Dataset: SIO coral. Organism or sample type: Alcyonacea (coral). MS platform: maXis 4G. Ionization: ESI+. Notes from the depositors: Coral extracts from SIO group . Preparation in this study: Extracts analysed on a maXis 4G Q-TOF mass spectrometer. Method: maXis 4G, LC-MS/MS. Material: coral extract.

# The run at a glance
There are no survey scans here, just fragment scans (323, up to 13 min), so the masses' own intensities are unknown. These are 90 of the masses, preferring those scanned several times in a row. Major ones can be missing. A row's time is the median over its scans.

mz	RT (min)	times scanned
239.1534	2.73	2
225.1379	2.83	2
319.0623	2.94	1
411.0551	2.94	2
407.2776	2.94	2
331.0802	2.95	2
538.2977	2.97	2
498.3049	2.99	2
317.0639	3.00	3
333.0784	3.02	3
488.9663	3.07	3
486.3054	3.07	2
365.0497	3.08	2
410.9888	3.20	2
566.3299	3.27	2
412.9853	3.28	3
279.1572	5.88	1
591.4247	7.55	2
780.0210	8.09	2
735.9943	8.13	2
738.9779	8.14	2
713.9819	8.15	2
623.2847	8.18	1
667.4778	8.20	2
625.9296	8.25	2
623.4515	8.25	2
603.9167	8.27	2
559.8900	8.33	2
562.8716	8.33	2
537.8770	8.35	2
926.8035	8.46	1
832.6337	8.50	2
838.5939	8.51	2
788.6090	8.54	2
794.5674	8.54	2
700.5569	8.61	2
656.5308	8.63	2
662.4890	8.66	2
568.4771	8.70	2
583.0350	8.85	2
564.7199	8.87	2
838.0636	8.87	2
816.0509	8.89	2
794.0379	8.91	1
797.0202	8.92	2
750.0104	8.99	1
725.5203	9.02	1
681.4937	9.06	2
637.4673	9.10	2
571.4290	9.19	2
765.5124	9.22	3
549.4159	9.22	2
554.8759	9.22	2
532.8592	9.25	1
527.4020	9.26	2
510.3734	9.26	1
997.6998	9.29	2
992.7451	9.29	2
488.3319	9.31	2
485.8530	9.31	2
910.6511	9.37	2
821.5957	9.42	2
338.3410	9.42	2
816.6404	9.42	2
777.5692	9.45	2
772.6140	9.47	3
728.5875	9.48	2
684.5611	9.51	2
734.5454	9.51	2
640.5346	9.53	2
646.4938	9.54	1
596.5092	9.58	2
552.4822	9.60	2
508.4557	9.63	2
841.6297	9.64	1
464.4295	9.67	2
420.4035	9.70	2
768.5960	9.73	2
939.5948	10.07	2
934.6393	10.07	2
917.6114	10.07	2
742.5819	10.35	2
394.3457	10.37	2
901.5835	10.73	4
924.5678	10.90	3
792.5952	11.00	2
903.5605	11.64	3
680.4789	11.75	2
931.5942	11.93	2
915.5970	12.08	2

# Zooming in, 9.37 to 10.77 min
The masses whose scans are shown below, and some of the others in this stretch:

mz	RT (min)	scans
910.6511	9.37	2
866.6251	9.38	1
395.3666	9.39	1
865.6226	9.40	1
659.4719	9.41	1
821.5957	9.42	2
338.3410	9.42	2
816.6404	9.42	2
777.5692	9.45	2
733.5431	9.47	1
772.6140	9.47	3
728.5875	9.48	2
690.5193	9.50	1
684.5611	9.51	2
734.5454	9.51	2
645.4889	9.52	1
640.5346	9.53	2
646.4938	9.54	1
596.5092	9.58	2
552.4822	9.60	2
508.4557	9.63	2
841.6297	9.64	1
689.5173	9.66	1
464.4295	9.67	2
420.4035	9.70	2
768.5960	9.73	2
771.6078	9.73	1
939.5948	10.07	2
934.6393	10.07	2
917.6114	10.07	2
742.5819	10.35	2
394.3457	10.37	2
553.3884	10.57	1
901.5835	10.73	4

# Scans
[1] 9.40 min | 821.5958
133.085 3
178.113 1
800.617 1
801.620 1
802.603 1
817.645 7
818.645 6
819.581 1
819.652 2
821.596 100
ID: The ion is C42H86NaO13+. This ion alone may not settle the call.

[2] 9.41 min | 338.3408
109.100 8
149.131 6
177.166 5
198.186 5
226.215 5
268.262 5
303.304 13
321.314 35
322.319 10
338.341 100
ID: Likely the lipid FA 22:1 amide (C22H43NO, [M+H]+). Confidence 0.90.
Peak formulas, by exact mass:
  m/z 109.100 C8H13+
  m/z 149.131 C11H17+
  m/z 198.186 C12H24NO+
  m/z 226.215 C14H28NO+
  m/z 268.262 C17H34NO+ (loss of C5H10)
  m/z 303.304 C22H39+ (loss of H2O + NH3)
  m/z 321.314 C22H41O+ (loss of NH3)
  m/z 338.341 precursor

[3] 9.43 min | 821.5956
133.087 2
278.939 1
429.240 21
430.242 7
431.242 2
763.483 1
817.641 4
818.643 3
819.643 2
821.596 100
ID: The ion is C42H86NaO13+. This ion alone may not settle the call.

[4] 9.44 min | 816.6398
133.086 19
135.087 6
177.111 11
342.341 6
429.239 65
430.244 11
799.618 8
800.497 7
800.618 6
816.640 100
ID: Ion formula probably C42H90NO13+.

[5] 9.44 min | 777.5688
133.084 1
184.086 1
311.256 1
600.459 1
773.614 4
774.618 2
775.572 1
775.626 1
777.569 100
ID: The ion is C40H82NaO12+. This ion alone may not settle the call.

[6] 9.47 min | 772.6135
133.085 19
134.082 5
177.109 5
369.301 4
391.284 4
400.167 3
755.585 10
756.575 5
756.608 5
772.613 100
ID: Ion formula probably C40H86NO12+. Confidence 0.53.
Chance of each structure for C40H82O12 [M+NH4]+:
  CCCCCCCCCCCCCCCCCCOCCOCCOCCOCCOCCOCCOCCOCCOCCOCCOCCO (0.14)
  not listed (0.86)
Peak formulas, by exact mass:
  m/z 369.301 C25H39NO+•
  m/z 391.284 C24H39O4+
  m/z 755.585 C40H83O12+ (loss of NH3)
  m/z 772.613 precursor

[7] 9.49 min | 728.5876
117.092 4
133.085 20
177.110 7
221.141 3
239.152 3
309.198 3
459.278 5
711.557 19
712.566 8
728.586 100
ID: [M+NH4]+ of C38H78O11; a weak lead is CCCCCCCCCCCCCCCCCCOCCOCCOCCOCCOCCOCCOCCOCCOCCOCCO or something close to it. This scan alone may not settle the call. Confidence 0.53.
Peak formulas, by exact mass:
  m/z 459.278 C20H43O11+
  m/z 711.557 C38H79O11+ (loss of NH3)
  m/z 728.586 precursor

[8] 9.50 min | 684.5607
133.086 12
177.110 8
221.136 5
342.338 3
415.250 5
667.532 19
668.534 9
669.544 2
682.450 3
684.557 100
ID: Ion formula probably C36H78NO10+.

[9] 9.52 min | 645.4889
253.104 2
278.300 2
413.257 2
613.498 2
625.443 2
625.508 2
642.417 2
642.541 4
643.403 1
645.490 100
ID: The ion is C34H70NaO9+. This ion alone may not settle the call.

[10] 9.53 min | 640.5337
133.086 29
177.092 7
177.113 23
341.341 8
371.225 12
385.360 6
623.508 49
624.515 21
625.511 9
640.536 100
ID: Ion formula probably C34H74NO9+. This scan alone may not settle the call. Confidence 0.74.
Peak formulas, by exact mass:
  m/z 341.341 C22H45O2+
  m/z 371.225 C16H35O9+
  m/z 623.508 C34H71O9+ (loss of NH3)
  m/z 640.536 precursor

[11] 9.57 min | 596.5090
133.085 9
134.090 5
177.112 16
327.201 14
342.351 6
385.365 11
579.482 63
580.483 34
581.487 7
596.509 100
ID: Ion C32H70NO8+, likely [M+NH4]+ of C32H66O8; structure open. This scan alone may not settle the call. Confidence 0.91.
Chance of each structure for C32H66O8 [M+NH4]+:
  CCCCCCCCCCCCCCCCCCOCCOCCOCCOCCOCCOCCOCCO (0.42)
  not listed (0.58)
Peak formulas, by exact mass:
  m/z 327.201 C14H31O8+
  m/z 579.482 C32H67O8+ (loss of NH3)
  m/z 596.509 precursor

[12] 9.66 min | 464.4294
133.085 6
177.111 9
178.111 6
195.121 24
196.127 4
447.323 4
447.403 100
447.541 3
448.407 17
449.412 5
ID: Mass differences fit NH3 to 447.403. Formula: undetermined. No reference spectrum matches.

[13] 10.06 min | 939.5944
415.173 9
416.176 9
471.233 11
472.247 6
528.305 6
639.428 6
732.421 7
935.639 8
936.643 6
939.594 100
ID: Ion formula probably C56H84NaO10+. This scan alone may not settle the call.

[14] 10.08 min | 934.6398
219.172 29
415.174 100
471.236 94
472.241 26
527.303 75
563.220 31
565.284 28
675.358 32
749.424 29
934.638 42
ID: Ion formula probably C56H88NO10+. This ion alone may not settle the call. Confidence 0.82.
Peak formulas, by exact mass:
  m/z 415.174 C23H27O7+
  m/z 471.236 C27H35O7+
  m/z 527.303 C34H41NO4+•
  m/z 565.284 C29H43NO10+•
  m/z 749.424 C44H61O10+
  m/z 934.638 precursor

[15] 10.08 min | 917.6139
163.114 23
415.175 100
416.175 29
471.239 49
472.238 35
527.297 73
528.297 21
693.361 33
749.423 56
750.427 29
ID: [M+H]+ of C56H84O10; best candidate, uncertain: CC(C)(C)c1cc(CCC(=O)OCC(CO)(COC(=O)CCc2cc(C(C)(C)C)c(O)c(C(C)(C)C)c2)COC(=O)CCc2cc(C(C)(C)C)c(O)c(C(C)(C)C)c2)cc(C(C)(C)C)c1O. Confidence 0.64.
Chance of each structure for C56H84O10 [M+H]+:
  CC(C)(C)c1cc(CCC(=O)OCC(CO)(COC(=O)CCc2cc(C(C)(C)C)c(O)c(C(C)(C)C)c2)COC(=O)CCc2cc(C(C)(C)C)c(O)c(C(C)(C)C)c2)cc(C(C)(C)C)c1O (0.64)
  not listed (0.36)
Peak formulas, by exact mass:
  m/z 415.175 C23H27O7+
  m/z 472.238 C34H32O2+•
  m/z 527.297 C31H43O7+
  m/z 693.361 C40H53O10+
  m/z 749.423 C44H61O10+
  m/z 750.427 C44H62O10+•

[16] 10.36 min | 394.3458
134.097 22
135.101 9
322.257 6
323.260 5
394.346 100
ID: Ion formula probably C28H44N+. This scan alone may not settle the call.

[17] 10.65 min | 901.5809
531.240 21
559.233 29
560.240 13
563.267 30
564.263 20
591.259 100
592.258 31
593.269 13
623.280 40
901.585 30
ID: Ion formula probably C56H77N4O6+. Confidence 0.74.
Chance of each structure for C56H76N4O6 [M+H]+:
  C=CC1=C(C)C2=NC1=CC1=NC(=CC3=C(C)C4=C(O)C(OC)(C(=O)OC)C(=C5NC(=C2)C(C)C5CCC(=O)OCC=C(C)CCCC(C)CCCC(C)CCCC(C)C)C4=N3)C(CC)=C1C (0.19)
  not listed (0.81)
Peak formulas, by exact mass:
  m/z 531.240 C35H33NO4+•
  m/z 559.233 C34H31N4O4+
  m/z 563.267 C36H37NO5+•
  m/z 591.259 C35H35N4O5+
  m/z 901.585 precursor

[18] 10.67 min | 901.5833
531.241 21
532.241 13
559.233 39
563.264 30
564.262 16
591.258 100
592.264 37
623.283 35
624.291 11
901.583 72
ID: Ion C56H77N4O6+, likely [M+H]+ of C56H76N4O6; structure open. Confidence 0.72.
Chance of each structure for C56H76N4O6 [M+H]+:
  C=CC1=C(C)C2=NC1=CC1=NC(=CC3=C(C)C4=C(O)C(OC)(C(=O)OC)C(=C5NC(=C2)C(C)C5CCC(=O)OCC=C(C)CCCC(C)CCCC(C)CCCC(C)C)C4=N3)C(CC)=C1C (0.19)
  not listed (0.81)
Peak formulas, by exact mass:
  m/z 531.241 C35H33NO4+•
  m/z 532.241 C30H34N3O6+
  m/z 559.233 C34H31N4O4+
  m/z 563.264 C34H35N4O4+
  m/z 564.262 C35H36N2O5+•
  m/z 591.258 C35H35N4O5+
  m/z 623.283 C36H39N4O6+
  m/z 624.291 C36H40N4O6+•
  m/z 901.583 precursor

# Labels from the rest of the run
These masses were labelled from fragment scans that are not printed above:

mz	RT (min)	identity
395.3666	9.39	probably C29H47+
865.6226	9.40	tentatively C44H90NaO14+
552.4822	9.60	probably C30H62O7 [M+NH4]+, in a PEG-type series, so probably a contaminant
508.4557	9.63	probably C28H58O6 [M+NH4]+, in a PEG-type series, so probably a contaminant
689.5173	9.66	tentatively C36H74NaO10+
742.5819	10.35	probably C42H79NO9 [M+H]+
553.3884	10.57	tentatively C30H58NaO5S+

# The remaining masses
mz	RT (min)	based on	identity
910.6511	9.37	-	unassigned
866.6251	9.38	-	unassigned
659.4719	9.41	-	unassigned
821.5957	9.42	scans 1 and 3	probably C42H86NaO13+
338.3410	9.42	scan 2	likely FA 22:1 amide, C22H43NO [M+H]+, usually a lab contaminant
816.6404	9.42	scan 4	tentatively C42H90NO13+, in a PEG-type series, so probably a contaminant
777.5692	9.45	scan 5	probably C40H82NaO12+
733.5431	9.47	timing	probably [M+Na]+ of the molecule that gives 728.5875 (C38H78O11), usually a lab contaminant
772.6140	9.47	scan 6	tentatively C40H86NO12+, in a PEG-type series, so probably a contaminant
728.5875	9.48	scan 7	tentatively CCCCCCCCCCCCCCCCCCOCCOCCOCCOCCOCCOCCOCCOCCOCCOCCO or an isomer, C38H78O11 [M+NH4]+, usually a lab contaminant
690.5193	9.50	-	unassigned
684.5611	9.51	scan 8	tentatively C36H78NO10+, in a PEG-type series, so probably a contaminant
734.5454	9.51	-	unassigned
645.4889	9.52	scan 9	probably C34H70NaO9+
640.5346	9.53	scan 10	tentatively C34H74NO9+, in a PEG-type series, so probably a contaminant
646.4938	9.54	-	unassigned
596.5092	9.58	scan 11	probably C32H66O8 [M+NH4]+, in a PEG-type series, so probably a contaminant
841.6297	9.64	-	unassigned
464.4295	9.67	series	probably a PEG-type polymer or detergent, one of a series with steps of C2H4O
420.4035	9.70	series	probably a PEG-type polymer or detergent, one of a series with steps of C2H4O
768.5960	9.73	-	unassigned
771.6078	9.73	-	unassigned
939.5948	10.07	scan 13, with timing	probably [M+Na]+ of the molecule that gives 917.6114 (C56H84O10), usually a lab contaminant
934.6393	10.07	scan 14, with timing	probably [M+NH4]+ of the molecule that gives 917.6114 (C56H84O10), usually a lab contaminant
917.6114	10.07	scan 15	tentatively CC(C)(C)c1cc(CCC(=O)OCC(CO)(COC(=O)CCc2cc(C(C)(C)C)c(O)c(C(C)(C)C)c2)COC(=O)CCc2cc(C(C)(C)C)c(O)c(C(C)(C)C)c2)cc(C(C)(C)C)c1O, C56H84O10 [M+H]+, usually a lab contaminant
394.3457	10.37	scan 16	tentatively C28H44N+
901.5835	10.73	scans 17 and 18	probably C56H76N4O6 [M+H]+

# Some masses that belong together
- At 9.48 min, 2 masses probably come from one molecule, tentatively CCCCCCCCCCCCCCCCCCOCCOCCOCCOCCOCCOCCOCCOCCOCCOCCO or an isomer (C38H78O11), usually a lab contaminant: 728.5875 [M+NH4]+ and 733.5431 [M+Na]+.
- At 10.07 min, 3 masses probably come from one molecule, tentatively CC(C)(C)c1cc(CCC(=O)OCC(CO)(COC(=O)CCc2cc(C(C)(C)C)c(O)c(C(C)(C)C)c2)COC(=O)CCc2cc(C(C)(C)C)c(O)c(C(C)(C)C)c2)cc(C(C)(C)C)c1O (C56H84O10), usually a lab contaminant: 917.6114 [M+H]+, 939.5948 [M+Na]+ and 934.6393 [M+NH4]+.